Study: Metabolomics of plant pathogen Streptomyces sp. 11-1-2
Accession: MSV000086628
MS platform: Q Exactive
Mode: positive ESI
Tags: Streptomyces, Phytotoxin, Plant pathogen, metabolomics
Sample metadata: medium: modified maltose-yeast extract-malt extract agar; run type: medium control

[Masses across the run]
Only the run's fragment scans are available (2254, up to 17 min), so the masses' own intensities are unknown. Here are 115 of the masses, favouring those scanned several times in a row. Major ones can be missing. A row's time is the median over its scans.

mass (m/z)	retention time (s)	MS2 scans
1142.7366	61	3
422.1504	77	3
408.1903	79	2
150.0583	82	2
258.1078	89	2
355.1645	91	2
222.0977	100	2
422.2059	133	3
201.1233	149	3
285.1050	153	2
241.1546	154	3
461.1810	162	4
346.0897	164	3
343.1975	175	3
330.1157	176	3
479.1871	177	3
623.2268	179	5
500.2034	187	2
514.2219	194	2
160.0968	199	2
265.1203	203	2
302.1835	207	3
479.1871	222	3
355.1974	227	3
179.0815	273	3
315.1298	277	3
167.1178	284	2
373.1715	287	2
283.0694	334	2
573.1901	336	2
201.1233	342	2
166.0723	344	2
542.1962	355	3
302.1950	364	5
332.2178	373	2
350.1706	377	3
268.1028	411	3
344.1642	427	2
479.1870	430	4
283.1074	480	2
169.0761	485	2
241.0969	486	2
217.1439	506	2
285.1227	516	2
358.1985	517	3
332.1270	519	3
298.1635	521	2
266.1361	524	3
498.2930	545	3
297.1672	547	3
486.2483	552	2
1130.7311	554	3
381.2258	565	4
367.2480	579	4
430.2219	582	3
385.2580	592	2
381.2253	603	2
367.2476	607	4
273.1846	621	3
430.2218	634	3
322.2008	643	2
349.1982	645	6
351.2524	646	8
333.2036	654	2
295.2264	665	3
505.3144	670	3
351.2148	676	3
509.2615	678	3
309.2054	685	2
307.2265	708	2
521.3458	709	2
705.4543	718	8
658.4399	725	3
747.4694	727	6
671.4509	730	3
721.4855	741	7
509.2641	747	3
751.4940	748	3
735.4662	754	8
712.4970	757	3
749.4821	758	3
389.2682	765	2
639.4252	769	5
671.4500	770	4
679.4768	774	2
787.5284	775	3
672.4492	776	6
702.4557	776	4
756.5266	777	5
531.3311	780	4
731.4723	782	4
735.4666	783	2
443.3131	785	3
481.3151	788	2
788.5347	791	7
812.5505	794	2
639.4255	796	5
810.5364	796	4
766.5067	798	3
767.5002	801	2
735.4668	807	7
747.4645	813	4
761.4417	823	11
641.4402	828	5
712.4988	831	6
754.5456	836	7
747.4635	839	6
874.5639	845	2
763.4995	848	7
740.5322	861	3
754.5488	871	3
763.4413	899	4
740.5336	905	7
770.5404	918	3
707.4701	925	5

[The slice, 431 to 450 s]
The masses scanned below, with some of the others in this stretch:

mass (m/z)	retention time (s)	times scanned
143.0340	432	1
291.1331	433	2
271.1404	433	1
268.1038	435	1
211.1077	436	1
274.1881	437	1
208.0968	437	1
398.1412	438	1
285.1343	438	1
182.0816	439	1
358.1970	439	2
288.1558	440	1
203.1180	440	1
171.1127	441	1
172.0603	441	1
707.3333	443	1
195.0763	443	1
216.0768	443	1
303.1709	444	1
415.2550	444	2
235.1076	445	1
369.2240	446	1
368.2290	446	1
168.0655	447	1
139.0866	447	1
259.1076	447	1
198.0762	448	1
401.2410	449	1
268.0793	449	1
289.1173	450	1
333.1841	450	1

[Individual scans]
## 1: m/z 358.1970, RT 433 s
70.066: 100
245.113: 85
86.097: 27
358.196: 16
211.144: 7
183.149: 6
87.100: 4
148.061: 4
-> [M+H]+ of C16H27N3O6; a weak lead is Ile-Pro-Glu, CCC(C)C(N)C(=O)N1CCCC1C(=O)NC(CCC(=O)O)C(=O)O or something close to it.
Possible structures for C16H27N3O6 [M+H]+ (probability): Ile-Pro-Glu, CCC(C)C(N)C(=O)N1CCCC1C(=O)NC(CCC(=O)O)C(=O)O, p=13%; Leu-Pro-Glu, CC(C)CC(N)C(=O)N1CCCC1C(=O)NC(CCC(=O)O)C(=O)O, p=10%; other, p=77%
Annotated peaks: m/z 70.066 C4H8N+; m/z 86.097 C5H12N+; m/z 183.149 C10H19N2O+; m/z 211.144 C11H19N2O2+; m/z 245.113 C10H17N2O5+; m/z 358.196 C16H28N3O6+ (precursor)

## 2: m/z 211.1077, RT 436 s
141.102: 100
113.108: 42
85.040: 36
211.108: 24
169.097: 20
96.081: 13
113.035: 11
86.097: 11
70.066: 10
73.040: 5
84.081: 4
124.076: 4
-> The ion is C10H15N2O3+. Class: Carboxylic acids and derivatives.
Possible structures for C10H14N2O3 [M+H]+ (probability): 1-acetyl-3-(2-methylpropylidene)piperazine-2,5-dione, CC(=O)N1CC(=O)NC(=CC(C)C)C1=O, p=16%; other, p=84%
Annotated peaks: m/z 70.066 C4H8N+; m/z 73.040 C2H5N2O+; m/z 85.040 C3H5N2O+; m/z 86.097 C5H12N+; m/z 96.081 C6H10N+; m/z 113.035 C4H5N2O2+ (loss of C6H10O); m/z 113.108 C6H13N2+ (loss of C4H2O3); m/z 141.102 C7H13N2O+ (loss of C3H2O2); m/z 169.097 C8H13N2O2+ (loss of C2H2O); m/z 211.108 C10H15N2O3+ (precursor)

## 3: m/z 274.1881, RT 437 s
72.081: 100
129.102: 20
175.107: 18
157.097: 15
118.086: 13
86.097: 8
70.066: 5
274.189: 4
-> Likely formula C11H23N5O3 ([M+H]+, ion C11H24N5O3+).
Annotated peaks: m/z 70.066 C4H8N+; m/z 72.081 C4H10N+; m/z 86.097 C5H12N+; m/z 118.086 C5H12NO2+; m/z 129.102 C6H13N2O+; m/z 157.097 C7H13N2O2+; m/z 175.107 C7H15N2O3+ (loss of C4H9N3); m/z 274.189 C11H24N5O3+ (precursor)

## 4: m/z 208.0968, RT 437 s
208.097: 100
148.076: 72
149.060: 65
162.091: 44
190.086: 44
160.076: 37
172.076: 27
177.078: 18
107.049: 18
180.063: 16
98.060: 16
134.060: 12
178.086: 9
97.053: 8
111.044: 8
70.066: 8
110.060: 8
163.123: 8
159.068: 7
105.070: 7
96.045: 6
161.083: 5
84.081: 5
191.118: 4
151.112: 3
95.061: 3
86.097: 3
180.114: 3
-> Likely formula C11H13NO3 ([M+H]+, ion C11H14NO3+).
Annotated peaks: m/z 70.066 C4H8N+; m/z 84.081 C5H10N+; m/z 96.045 C5H6NO+; m/z 98.060 C5H8NO+; m/z 105.070 C8H9+; m/z 107.049 C7H7O+; m/z 110.060 C6H8NO+ (loss of C5H6O2); m/z 111.044 C6H7O2+ (loss of C5H7NO); m/z 134.060 C8H8NO+ (loss of C3H6O2); m/z 148.076 C9H10NO+ (loss of C2H4O2); m/z 149.060 C9H9O2+ (loss of C2H5NO); m/z 160.076 C10H10NO+ (loss of CH4O2); m/z 162.091 C10H12NO+ (loss of CH2O2); m/z 172.076 C11H10NO+ (loss of 2 H2O); m/z 177.078 C10H11NO2+•; m/z 178.086 C10H12NO2+ (loss of CH2O); m/z 190.086 C11H12NO2+ (loss of H2O); m/z 208.097 C11H14NO3+ (precursor)

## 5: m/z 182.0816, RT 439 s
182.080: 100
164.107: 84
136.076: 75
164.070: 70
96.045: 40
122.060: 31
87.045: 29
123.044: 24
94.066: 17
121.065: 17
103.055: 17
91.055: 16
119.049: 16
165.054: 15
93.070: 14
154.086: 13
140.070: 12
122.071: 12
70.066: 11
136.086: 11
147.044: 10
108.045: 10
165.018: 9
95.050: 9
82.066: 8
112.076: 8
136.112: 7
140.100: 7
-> Likely formula C9H11NO3 ([M+H]+, ion C9H12NO3+). A better scan would help confirm this.
Annotated peaks: m/z 70.066 C4H8N+; m/z 82.066 C5H8N+; m/z 87.045 C4H7O2+ (loss of C5H5NO); m/z 91.055 C7H7+ (loss of C2H5NO3); m/z 93.070 C7H9+ (loss of C2H3NO3); m/z 94.066 C6H8N+ (loss of C3H4O3); m/z 95.050 C6H7O+ (loss of C3H5NO2); m/z 96.045 C5H6NO+ (loss of C4H6O2); m/z 103.055 C8H7+ (loss of CH5NO3); m/z 108.045 C6H6NO+ (loss of C3H6O2); m/z 112.076 C6H10NO+ (loss of C3H2O2); m/z 119.049 C8H7O+ (loss of CH5NO2); m/z 121.065 C8H9O+ (loss of CH3NO2); m/z 122.060 C7H8NO+ (loss of C2H4O2); m/z 123.044 C7H7O2+ (loss of C2H5NO); m/z 136.076 C8H10NO+ (loss of CH2O2); m/z 140.070 C7H10NO2+ (loss of C2H2O); m/z 147.044 C9H7O2+ (loss of H2O + NH3); m/z 154.086 C8H12NO2+ (loss of CO); m/z 164.070 C9H10NO2+ (loss of H2O); m/z 165.054 C9H9O3+ (loss of NH3); m/z 182.080 C9H12NO3+ (precursor)

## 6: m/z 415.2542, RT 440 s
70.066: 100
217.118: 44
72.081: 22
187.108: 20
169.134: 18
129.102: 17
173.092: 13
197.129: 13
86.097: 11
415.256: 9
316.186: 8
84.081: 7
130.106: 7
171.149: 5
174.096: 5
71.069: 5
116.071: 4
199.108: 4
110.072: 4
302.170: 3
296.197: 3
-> Likely formula C19H34N4O6 ([M+H]+, ion C19H35N4O6+). A better scan would help confirm this.
Annotated peaks: m/z 70.066 C4H8N+; m/z 72.081 C4H10N+; m/z 84.081 C5H10N+; m/z 86.097 C5H12N+; m/z 116.071 C5H10NO2+; m/z 129.102 C6H13N2O+; m/z 169.134 C9H17N2O+; m/z 171.149 C9H19N2O+; m/z 173.092 C7H13N2O3+; m/z 187.108 C8H15N2O3+; m/z 197.129 C10H17N2O2+; m/z 199.108 C9H15N2O3+; m/z 217.118 C9H17N2O4+; m/z 415.256 C19H35N4O6+ (precursor)

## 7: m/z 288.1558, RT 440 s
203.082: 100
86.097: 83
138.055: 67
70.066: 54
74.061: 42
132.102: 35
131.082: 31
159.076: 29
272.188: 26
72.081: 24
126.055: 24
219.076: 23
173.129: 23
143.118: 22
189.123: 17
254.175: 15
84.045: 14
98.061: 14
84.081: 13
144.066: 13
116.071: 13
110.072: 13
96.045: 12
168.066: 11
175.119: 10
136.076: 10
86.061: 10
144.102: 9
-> By mass alone: 173.129 C8H17N2O2+, 168.066 C8H10NO3+, 159.076 C6H11N2O3+, 144.102 C7H14NO2+, 144.066 C6H10NO3+, 143.118 C7H15N2O+, 138.055 C7H8NO2+, 136.076 C8H10NO+, 132.102 C6H14NO2+, 131.082 C5H11N2O2+, 126.055 C6H8NO2+, 116.071 C5H10NO2+, 110.072 C5H8N3+, 98.061 C5H8NO+, 96.045 C5H6NO+, 86.097 C5H12N+, 86.061 C4H8NO+, 84.081 C5H10N+, 84.045 C4H6NO+. Formula: undetermined. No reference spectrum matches.

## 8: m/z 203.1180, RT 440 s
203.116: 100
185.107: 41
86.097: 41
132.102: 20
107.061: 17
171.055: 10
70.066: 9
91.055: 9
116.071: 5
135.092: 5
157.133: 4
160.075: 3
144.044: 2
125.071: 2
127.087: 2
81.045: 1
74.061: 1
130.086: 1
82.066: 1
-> Mass differences fit H2O to 185.107. By mass alone: 135.092 C8H11N2+, 107.061 C6H7N2+, 91.055 C7H7+, 86.097 C5H12N+. Formula: undetermined. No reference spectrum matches.

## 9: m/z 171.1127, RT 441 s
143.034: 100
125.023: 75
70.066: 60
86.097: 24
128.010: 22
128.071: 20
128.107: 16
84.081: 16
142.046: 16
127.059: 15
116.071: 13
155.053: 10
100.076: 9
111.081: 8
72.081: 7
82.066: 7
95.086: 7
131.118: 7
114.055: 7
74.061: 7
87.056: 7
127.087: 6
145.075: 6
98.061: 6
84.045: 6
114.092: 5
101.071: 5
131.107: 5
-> Likely formula C8H14N2O2 ([M+H]+, ion C8H15N2O2+). Some main peaks are unassigned, so the spectrum may be mixed.

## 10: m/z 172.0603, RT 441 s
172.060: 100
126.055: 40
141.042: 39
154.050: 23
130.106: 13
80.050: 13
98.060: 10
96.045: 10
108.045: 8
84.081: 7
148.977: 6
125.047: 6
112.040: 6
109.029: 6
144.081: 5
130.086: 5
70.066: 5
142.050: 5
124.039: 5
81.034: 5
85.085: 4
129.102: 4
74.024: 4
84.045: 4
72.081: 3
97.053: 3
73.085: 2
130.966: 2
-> Likely formula C7H9NO4 ([M+H]+, ion C7H10NO4+).
Annotated peaks: m/z 70.066 C4H8N+; m/z 72.081 C4H10N+ (loss of C3O4); m/z 74.024 C2H4NO2+ (loss of C5H6O2); m/z 80.050 C5H6N+ (loss of C2H4O4); m/z 81.034 C5H5O+ (loss of C2H5NO3); m/z 84.045 C4H6NO+ (loss of C3H4O3); m/z 84.081 C5H10N+ (loss of C2O4); m/z 96.045 C5H6NO+ (loss of C2H4O3); m/z 98.060 C5H8NO+ (loss of C2H2O3); m/z 108.045 C6H6NO+ (loss of CH2O2 + H2O); m/z 109.029 C6H5O2+ (loss of CH5NO2); m/z 112.040 C5H6NO2+ (loss of C2H4O2); m/z 124.039 C6H6NO2+ (loss of CH4O2); m/z 125.047 C6H7NO2+•; m/z 126.055 C6H8NO2+ (loss of CH2O2); m/z 141.042 C6H7NO3+•; m/z 142.050 C6H8NO3+ (loss of CH2O); m/z 154.050 C7H8NO3+ (loss of H2O); m/z 172.060 C7H10NO4+ (precursor)

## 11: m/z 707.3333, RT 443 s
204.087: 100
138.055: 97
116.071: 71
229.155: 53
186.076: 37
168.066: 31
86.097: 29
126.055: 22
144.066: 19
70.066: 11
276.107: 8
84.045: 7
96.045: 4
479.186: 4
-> Likely formula C30H50N4O15 ([M+H]+, ion C30H51N4O15+).
Annotated peaks: m/z 70.066 C4H8N+; m/z 84.045 C4H6NO+; m/z 86.097 C5H12N+; m/z 116.071 C5H10NO2+; m/z 126.055 C6H8NO2+; m/z 138.055 C7H8NO2+; m/z 144.066 C6H10NO3+; m/z 168.066 C8H10NO3+; m/z 186.076 C8H12NO4+; m/z 204.087 C8H14NO5+; m/z 229.155 C11H21N2O3+

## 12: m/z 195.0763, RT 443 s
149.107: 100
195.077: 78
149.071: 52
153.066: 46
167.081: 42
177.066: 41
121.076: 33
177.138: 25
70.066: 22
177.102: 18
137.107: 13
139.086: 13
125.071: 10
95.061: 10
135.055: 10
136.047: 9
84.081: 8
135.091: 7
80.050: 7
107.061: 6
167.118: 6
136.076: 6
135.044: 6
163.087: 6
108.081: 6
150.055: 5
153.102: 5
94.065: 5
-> Likely formula C9H10N2O3 ([M+H]+, ion C9H11N2O3+).
Annotated peaks: m/z 70.066 C4H8N+; m/z 80.050 C5H6N+; m/z 94.065 C6H8N+; m/z 95.061 C5H7N2+; m/z 107.061 C6H7N2+ (loss of C3H4O3); m/z 108.081 C7H10N+ (loss of C2HNO3); m/z 121.076 C7H9N2+ (loss of C2H2O3); m/z 125.071 C6H9N2O+ (loss of C3H2O2); m/z 135.044 C8H7O2+ (loss of CH4N2O); m/z 135.055 C7H7N2O+ (loss of C2H4O2); m/z 136.076 C8H10NO+ (loss of CHNO2); m/z 139.086 C7H11N2O+ (loss of C2O2); m/z 149.071 C8H9N2O+ (loss of CH2O2); m/z 150.055 C8H8NO2+ (loss of CH3NO); m/z 153.066 C7H9N2O2+ (loss of C2H2O); m/z 167.081 C8H11N2O2+ (loss of CO); m/z 177.066 C9H9N2O2+ (loss of H2O); m/z 195.077 C9H11N2O3+ (precursor)

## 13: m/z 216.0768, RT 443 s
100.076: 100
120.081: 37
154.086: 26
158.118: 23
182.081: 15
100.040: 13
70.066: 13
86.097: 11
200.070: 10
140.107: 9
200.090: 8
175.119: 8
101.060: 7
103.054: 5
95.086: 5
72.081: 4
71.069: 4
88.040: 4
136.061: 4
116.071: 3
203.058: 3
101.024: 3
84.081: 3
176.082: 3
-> Ranked ion formulas (unconfirmed): C11H10N3O2+ 0.82. Under C11H10N3O2+: assigned product ions: 120.081 C8H10N+, 103.054 C8H7+, 100.040 C4H6NO2+. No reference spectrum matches.

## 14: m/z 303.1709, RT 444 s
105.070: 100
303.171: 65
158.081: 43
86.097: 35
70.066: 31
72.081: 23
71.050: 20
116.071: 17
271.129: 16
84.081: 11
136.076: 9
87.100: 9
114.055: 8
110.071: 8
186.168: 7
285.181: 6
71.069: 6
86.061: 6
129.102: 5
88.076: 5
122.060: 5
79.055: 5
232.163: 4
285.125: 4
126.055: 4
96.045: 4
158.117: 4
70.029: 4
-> By mass alone: 158.081 C7H12NO3+, 136.076 C8H10NO+, 116.071 C5H10NO2+, 114.055 C5H8NO2+, 110.071 C5H8N3+, 105.070 C8H9+, 86.097 C5H12N+, 86.061 C4H8NO+, 84.081 C5H10N+. Ranked ion formulas (unconfirmed): C17H23N2O3+ 0.13. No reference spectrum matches.

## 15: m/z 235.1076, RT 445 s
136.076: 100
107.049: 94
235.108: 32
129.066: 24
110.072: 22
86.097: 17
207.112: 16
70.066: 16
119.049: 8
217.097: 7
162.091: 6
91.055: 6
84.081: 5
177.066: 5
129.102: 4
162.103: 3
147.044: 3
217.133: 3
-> [M+H]+ of C12H14N2O3; a weak lead is cyclo(L-Tyr-Ala), CC1NC(=O)C(Cc2ccc(O)cc2)NC1=O or something close to it. Class: Carboxylic acids and derivatives.
Annotated peaks: m/z 70.066 C4H8N+; m/z 84.081 C5H10N+; m/z 91.055 C7H7+; m/z 107.049 C7H7O+; m/z 119.049 C8H7O+; m/z 129.066 C5H9N2O2+; m/z 136.076 C8H10NO+ (loss of C4H5NO2); m/z 162.091 C10H12NO+ (loss of C2H3NO2); m/z 177.066 C9H9N2O2+ (loss of C3H6O); m/z 217.097 C12H13N2O2+ (loss of H2O); m/z 235.108 C12H15N2O3+ (precursor)

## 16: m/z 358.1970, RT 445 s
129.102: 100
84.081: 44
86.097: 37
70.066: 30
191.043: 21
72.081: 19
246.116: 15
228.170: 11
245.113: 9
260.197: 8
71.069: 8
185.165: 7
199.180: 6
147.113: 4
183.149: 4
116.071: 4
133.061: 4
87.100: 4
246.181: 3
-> Likely formula C16H27N3O6 ([M+H]+, ion C16H28N3O6+).
Possible structures for C16H27N3O6 [M+H]+ (probability): Ile-Pro-Glu, CCC(C)C(N)C(=O)N1CCCC1C(=O)NC(CCC(=O)O)C(=O)O, p=8%; Leu-Pro-Glu, CC(C)CC(N)C(=O)N1CCCC1C(=O)NC(CCC(=O)O)C(=O)O, p=4%; other, p=88%
Annotated peaks: m/z 70.066 C4H8N+; m/z 72.081 C4H10N+; m/z 84.081 C5H10N+; m/z 86.097 C5H12N+; m/z 129.102 C6H13N2O+; m/z 147.113 C6H15N2O2+; m/z 185.165 C10H21N2O+; m/z 199.180 C11H23N2O+; m/z 228.170 C11H22N3O2+; m/z 245.113 C10H17N2O5+; m/z 260.197 C12H26N3O3+ (loss of C4H2O3)

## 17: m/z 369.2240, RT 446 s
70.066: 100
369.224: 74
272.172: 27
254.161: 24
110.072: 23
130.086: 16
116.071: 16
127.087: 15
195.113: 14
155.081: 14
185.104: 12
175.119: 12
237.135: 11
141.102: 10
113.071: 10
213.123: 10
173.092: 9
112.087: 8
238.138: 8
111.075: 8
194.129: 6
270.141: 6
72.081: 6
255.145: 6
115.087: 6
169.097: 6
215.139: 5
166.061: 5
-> Likely formula C16H28N6O4 ([M+H]+, ion C16H29N6O4+).
Annotated peaks: m/z 70.066 C4H8N+; m/z 72.081 C4H10N+; m/z 110.072 C5H8N3+; m/z 112.087 C5H10N3+; m/z 113.071 C5H9N2O+; m/z 115.087 C5H11N2O+; m/z 116.071 C5H10NO2+; m/z 127.087 C6H11N2O+; m/z 130.086 C6H12NO2+; m/z 141.102 C7H13N2O+; m/z 155.081 C7H11N2O2+; m/z 166.061 C7H8N3O2+; m/z 169.097 C8H13N2O2+; m/z 173.092 C7H13N2O3+; m/z 175.119 C6H15N4O2+; m/z 185.104 C7H13N4O2+; m/z 194.129 C10H16N3O+; m/z 195.113 C10H15N2O2+; m/z 213.123 C10H17N2O3+; m/z 215.139 C10H19N2O3+; m/z 237.135 C11H17N4O2+; m/z 254.161 C11H20N5O2+; m/z 255.145 C11H19N4O3+; m/z 272.172 C11H22N5O3+ (loss of C5H7NO); m/z 369.224 C16H29N6O4+ (precursor)

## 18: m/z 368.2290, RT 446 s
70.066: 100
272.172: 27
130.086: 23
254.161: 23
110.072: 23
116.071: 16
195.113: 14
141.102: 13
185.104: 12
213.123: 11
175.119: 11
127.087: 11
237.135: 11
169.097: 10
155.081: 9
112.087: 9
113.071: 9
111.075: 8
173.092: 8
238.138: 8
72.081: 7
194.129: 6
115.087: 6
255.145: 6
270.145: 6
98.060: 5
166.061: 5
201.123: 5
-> Likely formula C17H29N5O4 ([M+H]+, ion C17H30N5O4+).
Annotated peaks: m/z 70.066 C4H8N+; m/z 72.081 C4H10N+; m/z 98.060 C5H8NO+; m/z 110.072 C5H8N3+; m/z 112.087 C5H10N3+; m/z 113.071 C5H9N2O+; m/z 115.087 C5H11N2O+; m/z 116.071 C5H10NO2+; m/z 127.087 C6H11N2O+; m/z 130.086 C6H12NO2+; m/z 141.102 C7H13N2O+; m/z 155.081 C7H11N2O2+; m/z 166.061 C7H8N3O2+; m/z 169.097 C8H13N2O2+; m/z 173.092 C7H13N2O3+; m/z 175.119 C6H15N4O2+; m/z 185.104 C7H13N4O2+; m/z 194.129 C10H16N3O+; m/z 195.113 C10H15N2O2+; m/z 201.123 C9H17N2O3+; m/z 213.123 C10H17N2O3+; m/z 237.135 C11H17N4O2+; m/z 254.161 C11H20N5O2+; m/z 255.145 C11H19N4O3+; m/z 270.145 C12H20N3O4+ (loss of C5H10N2); m/z 272.172 C11H22N5O3+ (loss of C6H8O)

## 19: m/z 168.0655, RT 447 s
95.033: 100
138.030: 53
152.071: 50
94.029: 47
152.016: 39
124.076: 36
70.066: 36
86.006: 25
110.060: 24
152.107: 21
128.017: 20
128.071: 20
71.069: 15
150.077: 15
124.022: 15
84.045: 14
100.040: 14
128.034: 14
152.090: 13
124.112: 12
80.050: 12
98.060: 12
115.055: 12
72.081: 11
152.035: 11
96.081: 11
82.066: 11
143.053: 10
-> Likely formula C8H9NO3 ([M+H]+, ion C8H10NO3+).

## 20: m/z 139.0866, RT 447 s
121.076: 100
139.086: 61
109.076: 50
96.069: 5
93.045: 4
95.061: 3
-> Likely formula C7H10N2O ([M+H]+, ion C7H11N2O+).
Possible structures for C7H10N2O [M+H]+ (probability): 2-(3-methylpyrazin-2-yl)ethanol, Cc1nccnc1CCO, p=30%; 2-(6-methylpyrazin-2-yl)ethanol, Cc1cncc(CCO)n1, p=21%; 2-(5-methylpyrazin-2-yl)ethanol, Cc1cnc(CCO)cn1, p=5%; 3-(2-methyl-1H-imidazol-5-yl)prop-2-en-1-ol, Cc1ncc(C=CCO)[nH]1, p=3%; other, p=41%
Annotated peaks: m/z 93.045 C5H5N2+ (loss of C2H6O); m/z 109.076 C6H9N2+ (loss of CH2O); m/z 121.076 C7H9N2+ (loss of H2O); m/z 139.086 C7H11N2O+ (precursor)

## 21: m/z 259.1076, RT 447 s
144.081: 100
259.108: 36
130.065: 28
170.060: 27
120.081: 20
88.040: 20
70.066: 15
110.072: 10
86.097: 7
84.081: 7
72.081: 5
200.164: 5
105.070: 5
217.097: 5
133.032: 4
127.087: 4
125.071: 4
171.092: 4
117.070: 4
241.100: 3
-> The ion is C14H15N2O3+.
Annotated peaks: m/z 70.066 C4H8N+; m/z 72.081 C4H10N+; m/z 84.081 C5H10N+; m/z 88.040 C3H6NO2+; m/z 105.070 C8H9+; m/z 120.081 C8H10N+; m/z 130.065 C9H8N+; m/z 144.081 C10H10N+; m/z 170.060 C11H8NO+ (loss of C3H7NO2); m/z 217.097 C12H13N2O2+ (loss of C2H2O); m/z 259.108 C14H15N2O3+ (precursor)

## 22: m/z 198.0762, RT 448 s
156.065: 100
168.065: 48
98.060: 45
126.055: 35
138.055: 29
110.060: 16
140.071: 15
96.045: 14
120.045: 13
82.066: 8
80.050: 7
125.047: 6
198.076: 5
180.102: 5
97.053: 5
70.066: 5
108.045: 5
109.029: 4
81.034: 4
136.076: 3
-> Level 3: related to the [M+H-2H2O]+ ion of N-acetylglucosamine, CC(O)=NC1C(O)OC(CO)C(O)C1O, with +C (+12.0000 Da). Ion formula C9H12NO4+. The formula is firmer than the structure.
Annotated peaks: m/z 80.050 C5H6N+; m/z 81.034 C5H5O+; m/z 82.066 C5H8N+; m/z 96.045 C5H6NO+; m/z 98.060 C5H8NO+; m/z 108.045 C6H6NO+ (loss of C3H6O3); m/z 109.029 C6H5O2+ (loss of C3H7NO2); m/z 110.060 C6H8NO+ (loss of C3H4O3); m/z 120.045 C7H6NO+ (loss of C2H6O3); m/z 126.055 C6H8NO2+ (loss of C3H4O2); m/z 138.055 C7H8NO2+ (loss of C2H4O2); m/z 156.065 C7H10NO3+ (loss of C2H2O); m/z 168.065 C8H10NO3+ (loss of CH2O); m/z 198.076 C9H12NO4+ (precursor)

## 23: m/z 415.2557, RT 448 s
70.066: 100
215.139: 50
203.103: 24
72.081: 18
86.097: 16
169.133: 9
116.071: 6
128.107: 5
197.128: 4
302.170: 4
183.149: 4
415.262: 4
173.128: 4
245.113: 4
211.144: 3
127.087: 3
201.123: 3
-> Likely formula C19H34N4O6 ([M+H]+, ion C19H35N4O6+).
Annotated peaks: m/z 70.066 C4H8N+; m/z 72.081 C4H10N+; m/z 86.097 C5H12N+; m/z 116.071 C5H10NO2+; m/z 128.107 C7H14NO+; m/z 169.133 C9H17N2O+; m/z 197.128 C10H17N2O2+; m/z 203.103 C8H15N2O4+; m/z 215.139 C10H19N2O3+

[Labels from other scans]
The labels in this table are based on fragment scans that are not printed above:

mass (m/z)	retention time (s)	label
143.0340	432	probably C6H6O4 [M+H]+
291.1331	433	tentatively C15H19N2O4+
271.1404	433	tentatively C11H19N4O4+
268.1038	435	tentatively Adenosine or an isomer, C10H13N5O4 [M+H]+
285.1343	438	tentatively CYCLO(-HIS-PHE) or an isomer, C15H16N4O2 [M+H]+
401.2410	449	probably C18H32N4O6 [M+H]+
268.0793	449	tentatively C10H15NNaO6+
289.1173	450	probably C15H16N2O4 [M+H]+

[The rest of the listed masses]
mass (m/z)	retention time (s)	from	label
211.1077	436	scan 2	C10H15N2O3+
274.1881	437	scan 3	probably C11H23N5O3 [M+H]+
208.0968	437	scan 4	probably C11H13NO3 [M+H]+
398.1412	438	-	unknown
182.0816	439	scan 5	probably C9H11NO3 [M+H]+
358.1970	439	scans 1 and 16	tentatively Ile-Pro-Glu or an isomer, C16H27N3O6 [M+H]+
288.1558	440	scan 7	unknown
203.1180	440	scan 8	unknown
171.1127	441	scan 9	probably C8H14N2O2 [M+H]+ (the spectrum may be mixed)
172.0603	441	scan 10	probably C7H9NO4 [M+H]+
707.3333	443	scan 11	probably C30H50N4O15 [M+H]+
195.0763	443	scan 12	probably C9H10N2O3 [M+H]+
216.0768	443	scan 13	unknown
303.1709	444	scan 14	unknown
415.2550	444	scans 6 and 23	probably C19H34N4O6 [M+H]+
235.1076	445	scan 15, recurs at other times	tentatively cyclo(L-Tyr-Ala) or an isomer, C12H14N2O3 [M+H]+ (perhaps background, or a peak's tail)
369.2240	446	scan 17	probably C16H28N6O4 [M+H]+
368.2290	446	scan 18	probably C17H29N5O4 [M+H]+
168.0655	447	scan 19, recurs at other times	probably C8H9NO3 [M+H]+ (perhaps background, or a peak's tail)
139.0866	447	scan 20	probably C7H10N2O [M+H]+
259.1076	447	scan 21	C14H15N2O3+
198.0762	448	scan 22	C9H12NO4+
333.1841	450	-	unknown